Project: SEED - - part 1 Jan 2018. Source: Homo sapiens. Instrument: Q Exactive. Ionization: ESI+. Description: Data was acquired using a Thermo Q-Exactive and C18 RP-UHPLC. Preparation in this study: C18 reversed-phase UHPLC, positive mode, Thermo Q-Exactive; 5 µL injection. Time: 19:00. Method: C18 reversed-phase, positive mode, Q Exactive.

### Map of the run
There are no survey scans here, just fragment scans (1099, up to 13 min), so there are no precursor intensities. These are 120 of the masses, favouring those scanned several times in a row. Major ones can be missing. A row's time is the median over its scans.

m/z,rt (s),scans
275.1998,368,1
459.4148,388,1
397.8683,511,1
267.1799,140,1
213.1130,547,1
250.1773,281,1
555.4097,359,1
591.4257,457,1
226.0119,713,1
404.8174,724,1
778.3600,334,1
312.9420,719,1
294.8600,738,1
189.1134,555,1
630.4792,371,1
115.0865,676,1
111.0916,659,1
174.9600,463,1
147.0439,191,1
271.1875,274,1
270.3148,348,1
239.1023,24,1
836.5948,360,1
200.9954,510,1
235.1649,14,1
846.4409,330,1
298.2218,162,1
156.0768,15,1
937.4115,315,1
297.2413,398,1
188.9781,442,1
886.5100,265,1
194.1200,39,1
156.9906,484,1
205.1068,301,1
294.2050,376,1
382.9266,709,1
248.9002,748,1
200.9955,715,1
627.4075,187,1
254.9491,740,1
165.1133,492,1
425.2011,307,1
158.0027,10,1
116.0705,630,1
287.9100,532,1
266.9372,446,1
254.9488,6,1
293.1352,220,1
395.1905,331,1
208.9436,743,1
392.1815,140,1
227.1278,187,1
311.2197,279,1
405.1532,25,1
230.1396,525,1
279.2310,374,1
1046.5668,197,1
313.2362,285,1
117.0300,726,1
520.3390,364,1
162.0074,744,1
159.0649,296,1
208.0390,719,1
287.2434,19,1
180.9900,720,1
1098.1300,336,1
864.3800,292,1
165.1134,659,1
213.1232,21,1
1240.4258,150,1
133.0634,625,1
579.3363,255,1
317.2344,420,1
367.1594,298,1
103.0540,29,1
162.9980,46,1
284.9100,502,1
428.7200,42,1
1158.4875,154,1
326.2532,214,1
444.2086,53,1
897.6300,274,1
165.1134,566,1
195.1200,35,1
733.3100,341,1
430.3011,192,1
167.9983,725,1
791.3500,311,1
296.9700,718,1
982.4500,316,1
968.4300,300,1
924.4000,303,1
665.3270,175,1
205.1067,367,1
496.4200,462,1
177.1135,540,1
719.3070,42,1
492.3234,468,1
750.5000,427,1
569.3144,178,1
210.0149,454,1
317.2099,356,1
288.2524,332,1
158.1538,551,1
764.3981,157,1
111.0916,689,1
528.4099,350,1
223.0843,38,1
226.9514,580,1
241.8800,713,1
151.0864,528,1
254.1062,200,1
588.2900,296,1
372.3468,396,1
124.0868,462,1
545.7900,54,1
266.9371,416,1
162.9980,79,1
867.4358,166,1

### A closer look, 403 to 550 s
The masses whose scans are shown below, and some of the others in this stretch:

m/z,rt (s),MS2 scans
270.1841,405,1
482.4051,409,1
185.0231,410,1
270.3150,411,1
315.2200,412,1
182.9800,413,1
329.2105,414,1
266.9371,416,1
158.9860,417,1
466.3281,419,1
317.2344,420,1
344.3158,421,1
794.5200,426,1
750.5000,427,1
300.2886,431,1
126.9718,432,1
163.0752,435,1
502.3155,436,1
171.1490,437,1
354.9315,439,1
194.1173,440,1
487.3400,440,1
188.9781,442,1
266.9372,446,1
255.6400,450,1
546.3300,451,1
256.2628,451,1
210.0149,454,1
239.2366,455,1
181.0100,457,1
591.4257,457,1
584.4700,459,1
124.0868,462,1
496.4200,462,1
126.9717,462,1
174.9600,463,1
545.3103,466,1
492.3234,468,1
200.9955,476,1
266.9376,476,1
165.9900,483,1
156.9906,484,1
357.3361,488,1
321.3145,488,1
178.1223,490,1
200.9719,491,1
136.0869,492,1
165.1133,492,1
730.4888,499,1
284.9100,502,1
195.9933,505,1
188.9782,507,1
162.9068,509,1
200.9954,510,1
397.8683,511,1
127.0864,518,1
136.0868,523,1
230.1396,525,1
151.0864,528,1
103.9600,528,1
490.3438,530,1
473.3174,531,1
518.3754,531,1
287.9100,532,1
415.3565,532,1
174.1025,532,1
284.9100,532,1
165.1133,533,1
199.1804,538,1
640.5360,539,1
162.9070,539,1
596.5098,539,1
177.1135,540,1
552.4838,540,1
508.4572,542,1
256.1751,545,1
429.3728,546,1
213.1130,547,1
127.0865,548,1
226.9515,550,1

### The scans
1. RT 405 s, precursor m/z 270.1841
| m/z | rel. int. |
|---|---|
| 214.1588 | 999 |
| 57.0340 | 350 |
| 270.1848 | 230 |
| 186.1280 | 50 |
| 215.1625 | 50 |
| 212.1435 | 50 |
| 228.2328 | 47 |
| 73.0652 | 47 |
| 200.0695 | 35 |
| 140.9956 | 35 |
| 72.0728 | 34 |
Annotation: C18H24NO+; most likely C18H23NO as [M+H]+. No structure assigned.
Annotated peaks: 57.0340 C3H5O+; 73.0652 C4H9O+; 186.1280 C13H16N+; 212.1435 C15H18N+; 214.1588 C15H20N+; 270.1848 C18H24NO+ (precursor)

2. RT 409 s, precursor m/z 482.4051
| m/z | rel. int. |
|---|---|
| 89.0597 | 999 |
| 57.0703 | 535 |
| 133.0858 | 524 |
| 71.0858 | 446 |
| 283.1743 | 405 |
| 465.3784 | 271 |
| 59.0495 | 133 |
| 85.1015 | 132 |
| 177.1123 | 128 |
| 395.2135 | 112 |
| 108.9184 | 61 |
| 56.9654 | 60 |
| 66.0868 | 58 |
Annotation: C25H56NO7+; most likely C25H52O7 as [M+NH4]+. No structure assigned. Likely class: Organooxygen compounds.
Annotated peaks: 57.0703 C4H9+; 59.0495 C3H7O+; 71.0858 C5H11+; 85.1015 C6H13+; 283.1743 C12H27O7+; 465.3784 C25H53O7+

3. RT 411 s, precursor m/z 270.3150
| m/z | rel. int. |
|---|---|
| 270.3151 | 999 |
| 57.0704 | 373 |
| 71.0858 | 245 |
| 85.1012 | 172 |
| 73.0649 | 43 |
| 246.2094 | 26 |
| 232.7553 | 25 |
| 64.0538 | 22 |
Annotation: The ion is C18H40N+. Likely class: Organonitrogen compounds.
Annotated peaks: 57.0704 C4H9+; 71.0858 C5H11+; 85.1012 C6H13+; 270.3151 C18H40N+ (precursor)

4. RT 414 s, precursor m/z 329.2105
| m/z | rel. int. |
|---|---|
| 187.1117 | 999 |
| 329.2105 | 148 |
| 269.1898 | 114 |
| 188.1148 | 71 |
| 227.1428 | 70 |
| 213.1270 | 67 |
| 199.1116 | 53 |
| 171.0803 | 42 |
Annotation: The ion is C21H29O3+. Likely class: Prenol lipids.
Annotated peaks: 171.0803 C12H11O+; 187.1117 C13H15O+; 199.1116 C14H15O+; 213.1270 C15H17O+; 227.1428 C16H19O+; 269.1898 C19H25O+; 329.2105 C21H29O3+ (precursor)

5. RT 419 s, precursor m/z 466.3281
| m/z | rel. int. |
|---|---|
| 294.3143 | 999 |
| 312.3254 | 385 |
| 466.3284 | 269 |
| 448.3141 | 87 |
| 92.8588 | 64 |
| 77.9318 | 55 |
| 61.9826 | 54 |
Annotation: C23H49NO6P+; most likely C23H48NO6P as [M+H]+. No structure assigned. Likely class: Glycerophospholipids.
Annotated peaks: 294.3143 C20H40N+; 312.3254 C20H42NO+; 466.3284 C23H49NO6P+ (precursor)

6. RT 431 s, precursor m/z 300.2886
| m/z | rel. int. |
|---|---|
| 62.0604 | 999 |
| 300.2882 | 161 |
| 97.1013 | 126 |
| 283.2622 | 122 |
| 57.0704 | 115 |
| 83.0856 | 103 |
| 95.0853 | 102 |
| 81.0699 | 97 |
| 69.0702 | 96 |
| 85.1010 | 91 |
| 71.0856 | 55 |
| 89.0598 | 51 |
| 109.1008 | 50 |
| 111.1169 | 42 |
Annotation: [M+H]+, C18H37NO2, CCCCCCCCCCCCCCCC(=O)NCCO, Palmitoylethanolamide [level 2] In shorthand, NAE 16:0. Chain isomers are possible. (Organic acids and derivatives / Carboximidic acids and derivatives).
Annotated peaks: 57.0704 C4H9+; 62.0604 C2H8NO+; 69.0702 C5H9+; 71.0856 C5H11+; 81.0699 C6H9+; 83.0856 C6H11+; 85.1010 C6H13+; 95.0853 C7H11+; 97.1013 C7H13+; 109.1008 C8H13+; 111.1169 C8H15+; 283.2622 C18H35O2+; 300.2882 C18H38NO2+ (precursor)

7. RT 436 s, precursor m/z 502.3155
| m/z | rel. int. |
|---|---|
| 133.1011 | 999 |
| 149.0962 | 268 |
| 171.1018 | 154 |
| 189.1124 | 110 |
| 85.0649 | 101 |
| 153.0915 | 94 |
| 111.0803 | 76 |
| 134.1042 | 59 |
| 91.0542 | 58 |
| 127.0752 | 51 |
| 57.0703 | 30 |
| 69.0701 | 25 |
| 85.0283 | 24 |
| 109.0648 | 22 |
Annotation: Level 3: C29H40O6 | [M+NH4]+ | CCCc1ccc(C2OC(C(O)CO)C3OC(c4ccc(CCC)cc4)OC(CCC)C3O2)cc1 or isomer.
Annotated peaks: 85.0649 C5H9O+; 91.0542 C7H7+; 109.0648 C7H9O+; 133.1011 C10H13+; 149.0962 C10H13O+; 153.0915 C9H13O2+; 171.1018 C9H15O3+; 189.1124 C9H17O4+

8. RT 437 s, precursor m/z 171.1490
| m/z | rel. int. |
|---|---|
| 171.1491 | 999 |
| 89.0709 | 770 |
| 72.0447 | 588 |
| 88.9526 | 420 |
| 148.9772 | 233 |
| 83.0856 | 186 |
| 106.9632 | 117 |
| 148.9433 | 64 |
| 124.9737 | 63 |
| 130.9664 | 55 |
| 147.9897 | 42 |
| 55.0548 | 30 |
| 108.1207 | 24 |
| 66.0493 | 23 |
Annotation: The ion is C9H19N2O+.
Annotated peaks: 72.0447 C3H6NO+; 83.0856 C6H11+; 89.0709 C3H9N2O+; 171.1491 C9H19N2O+ (precursor)
Ranked candidates for C9H18N2O [M+H]+: 3-Cyclohexyl-1,1-dimethylurea, CN(C)C(=O)NC1CCCCC1: 37%; something else: 63%

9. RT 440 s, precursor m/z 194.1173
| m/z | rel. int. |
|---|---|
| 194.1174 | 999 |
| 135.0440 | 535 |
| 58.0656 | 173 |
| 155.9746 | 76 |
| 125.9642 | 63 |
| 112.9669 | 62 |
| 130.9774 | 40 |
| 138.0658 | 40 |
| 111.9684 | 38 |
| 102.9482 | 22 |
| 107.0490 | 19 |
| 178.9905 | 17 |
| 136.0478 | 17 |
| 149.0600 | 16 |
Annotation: The ion is C11H16NO2+.
Annotated peaks: 58.0656 C3H8N+; 135.0440 C8H7O2+; 194.1174 C11H16NO2+ (precursor)

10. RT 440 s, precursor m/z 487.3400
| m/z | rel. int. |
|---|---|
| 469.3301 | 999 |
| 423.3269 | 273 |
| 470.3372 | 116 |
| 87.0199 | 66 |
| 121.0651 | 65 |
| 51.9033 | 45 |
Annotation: Best ion formula, uncertain: C30H47O5+.
Annotated peaks: 121.0651 C8H9O+; 423.3269 C29H43O2+; 469.3301 C30H45O4+; 470.3372 C30H46O4+•
Ranked candidates for C30H46O5 [M+H]+: Quillaic acid, CC1(C)CCC2(C(=O)O)C(O)CC3(C)C(=CCC4C5(C)CCC(O)C(C)(C=O)C5CCC43C)C2C1: 16%; something else: 84%

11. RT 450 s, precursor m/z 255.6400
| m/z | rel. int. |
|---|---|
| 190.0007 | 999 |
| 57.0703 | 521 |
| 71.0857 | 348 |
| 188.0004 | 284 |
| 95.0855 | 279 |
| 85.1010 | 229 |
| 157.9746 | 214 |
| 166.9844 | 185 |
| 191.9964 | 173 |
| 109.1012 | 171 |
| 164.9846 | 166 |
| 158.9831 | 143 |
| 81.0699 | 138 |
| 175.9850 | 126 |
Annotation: No formula scored well. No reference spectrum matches.

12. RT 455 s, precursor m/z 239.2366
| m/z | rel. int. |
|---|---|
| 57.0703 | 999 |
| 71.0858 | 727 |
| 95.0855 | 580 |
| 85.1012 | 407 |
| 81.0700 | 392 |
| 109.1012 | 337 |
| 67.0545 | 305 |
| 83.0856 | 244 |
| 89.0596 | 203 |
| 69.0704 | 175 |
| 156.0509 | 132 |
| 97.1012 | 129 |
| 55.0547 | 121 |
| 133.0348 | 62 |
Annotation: The ion is C16H31O+. Likely class: Fatty Acyls.
Annotated peaks: 55.0547 C4H7+; 57.0703 C4H9+; 67.0545 C5H7+; 69.0704 C5H9+; 71.0858 C5H11+; 81.0700 C6H9+; 83.0856 C6H11+; 85.1012 C6H13+; 95.0855 C7H11+; 97.1012 C7H13+; 109.1012 C8H13+

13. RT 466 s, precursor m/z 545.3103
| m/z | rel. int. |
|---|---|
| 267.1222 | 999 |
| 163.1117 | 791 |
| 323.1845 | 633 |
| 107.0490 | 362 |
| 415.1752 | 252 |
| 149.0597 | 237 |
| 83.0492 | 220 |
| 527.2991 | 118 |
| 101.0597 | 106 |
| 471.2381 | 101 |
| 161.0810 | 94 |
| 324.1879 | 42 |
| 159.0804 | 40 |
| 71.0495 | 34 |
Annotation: The ion is C31H45O8+. Likely class: Benzene and substituted derivatives.
Annotated peaks: 83.0492 C5H7O+; 101.0597 C5H9O2+; 107.0490 C7H7O+; 149.0597 C9H9O2+; 161.0810 C7H13O4+; 163.1117 C11H15O+; 267.1222 C14H19O5+; 323.1845 C18H27O5+; 415.1752 C23H27O7+; 471.2381 C27H35O7+; 527.2991 C31H43O7+

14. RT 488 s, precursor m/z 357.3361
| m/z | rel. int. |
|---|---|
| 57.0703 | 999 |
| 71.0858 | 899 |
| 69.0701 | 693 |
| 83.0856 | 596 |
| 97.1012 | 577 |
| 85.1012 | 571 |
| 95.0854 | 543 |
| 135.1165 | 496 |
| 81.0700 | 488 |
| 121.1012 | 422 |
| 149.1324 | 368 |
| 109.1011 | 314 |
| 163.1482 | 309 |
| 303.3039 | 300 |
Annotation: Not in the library, but it fragments like 16-hydroxypalmitic acid (O=C(O)CCCCCCCCCCCCCCCO) offset by +84.0939 = +C6H12. Likely C22H44O3, observed as [M+H]+. Likely change: C6H12 more (longer chain). The scaffold is a hypothesis.
Annotated peaks: 57.0703 C4H9+; 69.0701 C5H9+; 71.0858 C5H11+; 81.0700 C6H9+; 83.0856 C6H11+; 85.1012 C6H13+; 95.0854 C7H11+; 97.1012 C7H13+; 109.1011 C8H13+; 121.1012 C9H13+; 135.1165 C10H15+; 149.1324 C11H17+; 163.1482 C12H19+; 303.3039 C22H39+

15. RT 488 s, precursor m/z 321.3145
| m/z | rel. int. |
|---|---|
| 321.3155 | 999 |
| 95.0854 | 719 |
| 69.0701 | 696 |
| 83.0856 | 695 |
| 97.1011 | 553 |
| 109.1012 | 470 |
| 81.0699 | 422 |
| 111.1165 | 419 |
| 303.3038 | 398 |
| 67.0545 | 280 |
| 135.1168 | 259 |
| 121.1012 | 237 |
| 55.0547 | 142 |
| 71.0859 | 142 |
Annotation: Comes out with scan 14, and the two masses fit one molecule, C22H44O3, as [M+H]+ there and [M+H-2H2O]+ here. The ion is then C22H41O+.
Annotated peaks: 55.0547 C4H7+; 67.0545 C5H7+; 69.0701 C5H9+; 71.0859 C5H11+; 81.0699 C6H9+; 83.0856 C6H11+; 95.0854 C7H11+; 97.1011 C7H13+; 109.1012 C8H13+; 111.1165 C8H15+; 121.1012 C9H13+; 135.1168 C10H15+; 303.3038 C22H39+; 321.3155 C22H41O+ (precursor)

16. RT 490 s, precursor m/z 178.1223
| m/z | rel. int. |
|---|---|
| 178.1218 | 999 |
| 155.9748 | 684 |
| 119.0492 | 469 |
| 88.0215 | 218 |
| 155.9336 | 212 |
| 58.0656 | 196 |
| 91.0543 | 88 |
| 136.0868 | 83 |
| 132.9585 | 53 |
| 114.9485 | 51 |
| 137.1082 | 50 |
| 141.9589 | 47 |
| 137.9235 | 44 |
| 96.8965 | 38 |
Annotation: The ion is C11H16NO+.

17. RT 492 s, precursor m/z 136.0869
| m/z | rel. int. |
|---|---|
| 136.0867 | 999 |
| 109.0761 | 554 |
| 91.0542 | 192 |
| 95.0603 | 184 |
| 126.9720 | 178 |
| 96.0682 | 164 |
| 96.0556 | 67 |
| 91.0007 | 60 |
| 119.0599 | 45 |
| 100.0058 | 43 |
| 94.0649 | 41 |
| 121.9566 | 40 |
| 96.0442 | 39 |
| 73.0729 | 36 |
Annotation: The ion is C7H10N3+.
Annotated peaks: 94.0649 C6H8N+; 95.0603 C5H7N2+; 96.0556 C4H6N3+; 109.0761 C6H9N2+; 119.0599 C7H7N2+; 136.0867 C7H10N3+ (precursor)

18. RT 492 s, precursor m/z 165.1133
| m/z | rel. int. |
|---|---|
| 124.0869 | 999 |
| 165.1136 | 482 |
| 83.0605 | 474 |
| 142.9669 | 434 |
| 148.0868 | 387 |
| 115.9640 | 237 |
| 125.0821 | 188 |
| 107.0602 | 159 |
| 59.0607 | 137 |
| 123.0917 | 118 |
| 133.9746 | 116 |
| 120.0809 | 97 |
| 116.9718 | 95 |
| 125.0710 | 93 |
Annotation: The ion is C8H13N4+.
Annotated peaks: 59.0607 C2H7N2+; 83.0605 C4H7N2+; 107.0602 C6H7N2+; 123.0917 C7H11N2+; 124.0869 C6H10N3+; 125.0821 C5H9N4+; 148.0868 C8H10N3+; 165.1136 C8H13N4+ (precursor)

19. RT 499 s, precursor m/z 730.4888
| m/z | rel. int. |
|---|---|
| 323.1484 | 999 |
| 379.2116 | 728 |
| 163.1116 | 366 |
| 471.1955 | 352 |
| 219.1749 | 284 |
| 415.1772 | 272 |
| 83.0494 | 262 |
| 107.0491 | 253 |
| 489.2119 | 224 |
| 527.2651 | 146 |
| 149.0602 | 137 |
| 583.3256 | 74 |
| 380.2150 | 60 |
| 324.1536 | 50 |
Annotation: C42H68NO9+; most likely C42H64O9 as [M+NH4]+. No structure assigned.
Annotated peaks: 83.0494 C5H7O+; 107.0491 C7H7O+; 149.0602 C9H9O2+; 163.1116 C11H15O+; 219.1749 C15H23O+; 323.1484 C17H23O6+; 379.2116 C21H31O6+; 415.1772 C23H27O7+; 489.2119 C26H33O9+
Ranked candidates for C42H64O9 [M+NH4]+: CCC(=O)OCC(CO)(COC(=O)CCc1cc(C(C)(C)C)c(O)c(C(C)(C)C)c1)COC(=O)CCc1cc(C(C)(C)C)c(O)c(C(C)(C)C)c1 (in silico): 12%; CC(C)(C)c1cc(CCC(=O)OCC(CO)(COCC2CO2)COC(=O)CCc2cc(C(C)(C)C)c(O)c(C(C)(C)C)c2)cc(C(C)(C)C)c1O (in silico): 8%; something else: 80%

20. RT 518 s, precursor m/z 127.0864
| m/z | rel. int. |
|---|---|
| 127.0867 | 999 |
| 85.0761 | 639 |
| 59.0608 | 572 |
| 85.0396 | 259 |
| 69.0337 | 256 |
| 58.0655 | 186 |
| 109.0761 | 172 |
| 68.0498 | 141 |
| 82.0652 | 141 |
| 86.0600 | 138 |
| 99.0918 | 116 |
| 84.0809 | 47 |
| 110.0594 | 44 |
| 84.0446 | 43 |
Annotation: C6H11N2O+; most likely C6H10N2O as [M+H]+. No structure assigned.
Annotated peaks: 58.0655 C3H8N+; 59.0608 C2H7N2+; 68.0498 C4H6N+; 69.0337 C4H5O+; 82.0652 C5H8N+; 84.0446 C4H6NO+; 84.0809 C5H10N+; 85.0396 C3H5N2O+; 85.0761 C4H9N2+; 86.0600 C4H8NO+; 99.0918 C5H11N2+; 109.0761 C6H9N2+; 110.0594 C6H8NO+; 127.0867 C6H11N2O+ (precursor)
Ranked candidates for C6H10N2O [M+H]+: 2,4-dimethyl-4,5-dihydro-1H-pyrimidin-6-one, CC1=NC(C)CC(=O)N1: 41%; 2-methyl-1,4,5,6-tetrahydro-1,3-diazepin-7-one, CC1=NCCCC(=O)N1: 6%; something else: 53%

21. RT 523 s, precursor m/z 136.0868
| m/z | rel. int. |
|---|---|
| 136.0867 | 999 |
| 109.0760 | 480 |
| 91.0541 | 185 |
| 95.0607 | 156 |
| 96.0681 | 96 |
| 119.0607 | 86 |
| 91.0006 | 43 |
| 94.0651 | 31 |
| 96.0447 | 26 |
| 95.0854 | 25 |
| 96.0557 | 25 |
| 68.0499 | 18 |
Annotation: The ion is C7H10N3+.
Annotated peaks: 94.0651 C6H8N+; 95.0607 C5H7N2+; 96.0557 C4H6N3+; 109.0760 C6H9N2+; 119.0607 C7H7N2+; 136.0867 C7H10N3+ (precursor)

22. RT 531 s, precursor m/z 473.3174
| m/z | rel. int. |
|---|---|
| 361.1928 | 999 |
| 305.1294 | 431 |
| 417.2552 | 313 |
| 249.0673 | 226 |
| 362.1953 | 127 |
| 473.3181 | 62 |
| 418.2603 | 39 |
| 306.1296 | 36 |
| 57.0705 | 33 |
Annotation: C29H46O3P+; most likely C29H45O3P as [M+H]+. No structure assigned. Likely class: Benzene and substituted derivatives.
Annotated peaks: 249.0673 C13H14O3P+; 305.1294 C17H22O3P+; 361.1928 C21H30O3P+; 417.2552 C25H38O3P+; 473.3181 C29H46O3P+ (precursor)
Ranked candidates for C29H45O3P [M+H]+: CC(C)(C)c1ccc(OP(C)(=O)Oc2ccc(C(C)(C)C)cc2C(C)(C)C)c(C(C)(C)C)c1: 25%; bis(2,4-ditert-butylphenyl) methyl phosphite, COP(Oc1ccc(C(C)(C)C)cc1C(C)(C)C)Oc1ccc(C(C)(C)C)cc1C(C)(C)C: 14%; Cc1cc(C(C)(C)C)c(OP(O)Oc2ccc(C(C)(C)C)cc2C(C)(C)C)c(C(C)(C)C)c1: 11%; something else: 50%

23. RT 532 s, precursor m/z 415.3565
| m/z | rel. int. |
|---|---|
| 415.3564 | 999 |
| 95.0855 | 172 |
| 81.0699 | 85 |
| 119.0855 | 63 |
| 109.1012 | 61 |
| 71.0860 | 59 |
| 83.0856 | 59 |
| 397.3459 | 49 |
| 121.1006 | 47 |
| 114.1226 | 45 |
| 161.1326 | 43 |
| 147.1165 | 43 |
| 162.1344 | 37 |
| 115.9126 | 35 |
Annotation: The ion is C28H47O2+. Likely class: Steroids and steroid derivatives.
Annotated peaks: 71.0860 C5H11+; 81.0699 C6H9+; 83.0856 C6H11+; 95.0855 C7H11+; 109.1012 C8H13+; 119.0855 C9H11+; 121.1006 C9H13+; 147.1165 C11H15+; 161.1326 C12H17+; 397.3459 C28H45O+; 415.3564 C28H47O2+ (precursor)

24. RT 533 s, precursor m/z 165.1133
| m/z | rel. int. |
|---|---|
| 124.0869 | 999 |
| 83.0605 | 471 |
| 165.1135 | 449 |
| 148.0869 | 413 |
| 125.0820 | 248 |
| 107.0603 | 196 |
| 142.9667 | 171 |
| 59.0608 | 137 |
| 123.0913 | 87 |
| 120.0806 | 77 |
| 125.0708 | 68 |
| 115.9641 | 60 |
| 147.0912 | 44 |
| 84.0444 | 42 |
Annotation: The ion is C8H13N4+.
Annotated peaks: 59.0608 C2H7N2+; 83.0605 C4H7N2+; 107.0603 C6H7N2+; 123.0913 C7H11N2+; 124.0869 C6H10N3+; 125.0820 C5H9N4+; 148.0869 C8H10N3+; 165.1135 C8H13N4+ (precursor)

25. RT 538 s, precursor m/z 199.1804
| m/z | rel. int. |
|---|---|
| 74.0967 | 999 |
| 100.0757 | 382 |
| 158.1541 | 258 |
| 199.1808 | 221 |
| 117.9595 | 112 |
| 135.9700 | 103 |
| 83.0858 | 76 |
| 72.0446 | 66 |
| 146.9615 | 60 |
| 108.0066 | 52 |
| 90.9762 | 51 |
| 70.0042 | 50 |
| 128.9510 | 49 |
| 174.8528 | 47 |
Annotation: C11H23N2O+; most likely C11H22N2O as [M+H]+. No structure assigned. Likely class: Organic carbonic acids and derivatives.
Annotated peaks: 72.0446 C3H6NO+; 74.0967 C4H12N+; 83.0858 C6H11+; 100.0757 C5H10NO+; 158.1541 C9H20NO+; 199.1808 C11H23N2O+ (precursor)
Ranked candidates for C11H22N2O [M+H]+: 3-cyclohexyl-1,1-diethylurea, CCN(CC)C(=O)NC1CCCCC1: 35%; something else: 65%

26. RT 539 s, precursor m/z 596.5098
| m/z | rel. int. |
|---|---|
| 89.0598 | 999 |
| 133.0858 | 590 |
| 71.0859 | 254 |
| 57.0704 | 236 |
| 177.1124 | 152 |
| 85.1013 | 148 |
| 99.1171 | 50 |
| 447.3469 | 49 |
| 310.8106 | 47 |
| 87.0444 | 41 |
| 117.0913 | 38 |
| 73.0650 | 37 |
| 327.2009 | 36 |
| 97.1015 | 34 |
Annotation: C32H70NO8+; most likely C32H66O8 as [M+NH4]+. No structure assigned. Likely class: Organooxygen compounds.
Annotated peaks: 57.0704 C4H9+; 71.0859 C5H11+; 85.1013 C6H13+; 87.0444 C4H7O2+; 99.1171 C7H15+
Ranked candidates for C32H66O8 [M+NH4]+: CCCCCCCCCCCCCCCCCCOCCOCCOCCOCCOCCOCCOCCO: 51%; something else: 49%

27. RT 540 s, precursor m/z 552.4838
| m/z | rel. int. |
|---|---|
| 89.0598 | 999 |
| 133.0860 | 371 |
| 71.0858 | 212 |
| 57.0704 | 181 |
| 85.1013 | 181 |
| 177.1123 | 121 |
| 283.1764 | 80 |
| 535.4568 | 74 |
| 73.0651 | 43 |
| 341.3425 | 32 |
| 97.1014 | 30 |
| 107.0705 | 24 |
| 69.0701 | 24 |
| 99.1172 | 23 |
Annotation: Tentatively CCCCCCCCCCCCCCCCCCOCCOCCOCCOCCOCCOCCO or a related isomer (C30H62O7, [M+NH4]+). Likely class: Organooxygen compounds.
Annotated peaks: 57.0704 C4H9+; 71.0858 C5H11+; 73.0651 C4H9O+; 85.1013 C6H13+; 283.1764 C12H27O7+; 535.4568 C30H63O7+

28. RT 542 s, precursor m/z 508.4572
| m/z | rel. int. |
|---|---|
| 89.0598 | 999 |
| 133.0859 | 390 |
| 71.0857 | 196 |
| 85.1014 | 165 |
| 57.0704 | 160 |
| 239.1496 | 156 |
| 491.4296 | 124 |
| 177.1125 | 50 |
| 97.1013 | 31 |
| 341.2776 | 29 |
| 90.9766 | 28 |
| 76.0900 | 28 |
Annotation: C28H62NO6+; most likely C28H58O6 as [M+NH4]+. No structure assigned. Likely class: Organooxygen compounds.
Annotated peaks: 57.0704 C4H9+; 71.0857 C5H11+; 85.1014 C6H13+; 239.1496 C10H23O6+; 491.4296 C28H59O6+
Ranked candidates for C28H58O6 [M+NH4]+: 2-[2-[2-[2-(2-octadecoxyethoxy)ethoxy]ethoxy]ethoxy]ethanol, CCCCCCCCCCCCCCCCCCOCCOCCOCCOCCOCCO: 49%; something else: 51%

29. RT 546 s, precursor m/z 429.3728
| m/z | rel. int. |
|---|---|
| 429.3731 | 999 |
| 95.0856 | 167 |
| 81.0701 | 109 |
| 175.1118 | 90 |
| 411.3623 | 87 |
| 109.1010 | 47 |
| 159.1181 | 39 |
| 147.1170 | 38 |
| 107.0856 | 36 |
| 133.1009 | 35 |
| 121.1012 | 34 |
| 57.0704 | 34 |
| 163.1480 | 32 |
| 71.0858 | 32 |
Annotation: C29H49O2+; most likely C29H48O2 as [M+H]+. No structure assigned. Likely class: Steroids and steroid derivatives.
Annotated peaks: 57.0704 C4H9+; 71.0858 C5H11+; 81.0701 C6H9+; 95.0856 C7H11+; 107.0856 C8H11+; 109.1010 C8H13+; 121.1012 C9H13+; 133.1009 C10H13+; 147.1170 C11H15+; 163.1480 C12H19+; 175.1118 C12H15O+; 411.3623 C29H47O+; 429.3731 C29H49O2+ (precursor)
Ranked candidates for C29H48O2 [M+H]+: CCC(CCC(C)C1CCC2C3C(=O)C=C4CC(O)CCC4(C)C3CCC12C)C(C)C: 46%; Stigmastane-3,6-dione, CCC(CCC(C)C1CCC2C3CC(=O)C4CC(=O)CCC4(C)C3CCC12C)C(C)C: 8%; CCC(CCC(C)C1CCC2C3C(C=O)=C4CC(O)CCC4(C)C3CCC12C)C(C)C: 4%; CCC(CCC(C)C1CCC2C3C(=O)C(=O)C4CCCCC4(C)C3CCC12C)C(C)C: 3%; something else: 39%

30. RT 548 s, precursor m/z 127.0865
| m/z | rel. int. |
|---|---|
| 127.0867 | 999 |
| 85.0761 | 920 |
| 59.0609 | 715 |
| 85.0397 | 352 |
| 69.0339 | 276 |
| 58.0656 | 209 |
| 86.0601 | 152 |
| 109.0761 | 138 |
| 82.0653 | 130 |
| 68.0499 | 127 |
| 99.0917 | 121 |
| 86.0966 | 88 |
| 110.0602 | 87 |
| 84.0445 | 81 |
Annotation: The ion is C6H11N2O+.
Annotated peaks: 58.0656 C3H8N+; 59.0609 C2H7N2+; 68.0499 C4H6N+; 69.0339 C4H5O+; 82.0653 C5H8N+; 84.0445 C4H6NO+; 85.0397 C3H5N2O+; 85.0761 C4H9N2+; 86.0601 C4H8NO+; 99.0917 C5H11N2+; 109.0761 C6H9N2+; 110.0602 C6H8NO+; 127.0867 C6H11N2O+ (precursor)

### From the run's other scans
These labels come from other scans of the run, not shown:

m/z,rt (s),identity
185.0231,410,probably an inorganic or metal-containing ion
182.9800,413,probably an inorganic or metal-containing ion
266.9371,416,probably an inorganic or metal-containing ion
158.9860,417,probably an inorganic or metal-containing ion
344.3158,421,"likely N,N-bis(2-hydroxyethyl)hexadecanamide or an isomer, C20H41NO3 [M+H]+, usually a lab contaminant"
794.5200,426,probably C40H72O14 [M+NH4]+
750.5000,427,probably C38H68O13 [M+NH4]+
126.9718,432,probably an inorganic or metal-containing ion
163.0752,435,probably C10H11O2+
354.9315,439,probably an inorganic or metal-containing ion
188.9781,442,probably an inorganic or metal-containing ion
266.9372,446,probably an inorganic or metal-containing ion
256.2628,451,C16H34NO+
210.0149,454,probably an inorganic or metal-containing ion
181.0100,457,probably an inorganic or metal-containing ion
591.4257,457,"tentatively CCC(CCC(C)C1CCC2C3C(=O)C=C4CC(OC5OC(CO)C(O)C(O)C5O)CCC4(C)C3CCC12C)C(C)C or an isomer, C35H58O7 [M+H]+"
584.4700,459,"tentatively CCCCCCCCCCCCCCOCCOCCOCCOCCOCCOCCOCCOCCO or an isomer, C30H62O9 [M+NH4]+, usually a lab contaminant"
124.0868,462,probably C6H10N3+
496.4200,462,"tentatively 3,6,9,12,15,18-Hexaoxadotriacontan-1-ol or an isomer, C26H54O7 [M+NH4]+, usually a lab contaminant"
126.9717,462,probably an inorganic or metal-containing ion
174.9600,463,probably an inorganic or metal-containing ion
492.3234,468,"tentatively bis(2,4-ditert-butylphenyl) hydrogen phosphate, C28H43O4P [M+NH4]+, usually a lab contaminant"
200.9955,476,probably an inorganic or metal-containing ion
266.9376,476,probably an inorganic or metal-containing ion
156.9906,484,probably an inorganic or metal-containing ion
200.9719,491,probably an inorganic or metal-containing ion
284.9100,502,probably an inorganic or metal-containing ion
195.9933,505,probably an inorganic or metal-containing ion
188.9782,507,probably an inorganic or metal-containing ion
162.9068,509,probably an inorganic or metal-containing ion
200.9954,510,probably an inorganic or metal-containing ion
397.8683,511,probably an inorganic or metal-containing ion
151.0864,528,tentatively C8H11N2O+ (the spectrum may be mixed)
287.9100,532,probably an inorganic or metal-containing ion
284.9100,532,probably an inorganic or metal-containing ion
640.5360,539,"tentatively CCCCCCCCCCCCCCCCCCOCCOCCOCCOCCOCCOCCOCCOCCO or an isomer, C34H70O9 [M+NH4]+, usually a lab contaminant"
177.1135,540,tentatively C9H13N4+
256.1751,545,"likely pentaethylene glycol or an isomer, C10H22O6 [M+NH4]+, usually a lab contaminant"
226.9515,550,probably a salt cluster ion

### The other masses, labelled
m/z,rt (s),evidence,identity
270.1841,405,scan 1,probably C18H23NO [M+H]+
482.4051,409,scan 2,probably C25H52O7 [M+NH4]+
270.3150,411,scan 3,C18H40N+
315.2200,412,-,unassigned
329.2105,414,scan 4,C21H29O3+
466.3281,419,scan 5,probably C23H48NO6P [M+H]+
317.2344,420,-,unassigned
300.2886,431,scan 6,"putatively Palmitoylethanolamide or an isomer, C18H37NO2 [M+H]+"
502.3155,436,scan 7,"tentatively CCCc1ccc(C2OC(C(O)CO)C3OC(c4ccc(CCC)cc4)OC(CCC)C3O2)cc1 or an isomer, C29H40O6 [M+NH4]+"
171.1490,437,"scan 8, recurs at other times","C9H19N2O+ (perhaps background, or a peak's tail)"
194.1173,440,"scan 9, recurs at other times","C11H16NO2+ (perhaps background, or a peak's tail)"
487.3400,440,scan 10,tentatively C30H47O5+
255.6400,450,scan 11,unassigned
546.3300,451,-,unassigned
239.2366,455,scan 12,C16H31O+
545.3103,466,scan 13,C31H45O8+
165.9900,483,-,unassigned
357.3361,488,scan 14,probably C22H44O3 [M+H]+
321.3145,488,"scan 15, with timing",probably [M+H-2H2O]+ of the molecule that gives 357.3361 (C22H44O3)
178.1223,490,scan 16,probably C11H16NO+
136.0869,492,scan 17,C7H10N3+
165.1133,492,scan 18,C8H13N4+
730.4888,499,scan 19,probably C42H64O9 [M+NH4]+
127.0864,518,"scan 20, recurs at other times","probably C6H10N2O [M+H]+ (perhaps background, or a peak's tail)"
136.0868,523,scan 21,C7H10N3+
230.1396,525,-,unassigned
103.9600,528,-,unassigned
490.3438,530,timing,probably [M+NH4]+ of the molecule that gives 473.3174 (C29H45O3P)
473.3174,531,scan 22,probably C29H45O3P [M+H]+
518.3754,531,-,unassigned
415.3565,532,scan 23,C28H47O2+
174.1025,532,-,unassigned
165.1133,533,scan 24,C8H13N4+
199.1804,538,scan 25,probably C11H22N2O [M+H]+
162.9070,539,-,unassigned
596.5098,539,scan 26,"probably C32H66O8 [M+NH4]+, in a PEG-type series, so probably a contaminant"
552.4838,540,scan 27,"tentatively CCCCCCCCCCCCCCCCCCOCCOCCOCCOCCOCCOCCO or an isomer, C30H62O7 [M+NH4]+, usually a lab contaminant"
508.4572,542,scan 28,"probably C28H58O6 [M+NH4]+, in a PEG-type series, so probably a contaminant"
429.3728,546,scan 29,probably C29H48O2 [M+H]+
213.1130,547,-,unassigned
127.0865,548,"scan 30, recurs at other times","C6H11N2O+ (perhaps background, or a peak's tail)"

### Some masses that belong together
- At 488 s, 2 masses probably come from one molecule, C22H44O3: 357.3361 [M+H]+ and 321.3145 [M+H-2H2O]+.
- At 531 s, 2 masses probably come from one molecule, C29H45O3P: 473.3174 [M+H]+ and 490.3438 [M+NH4]+.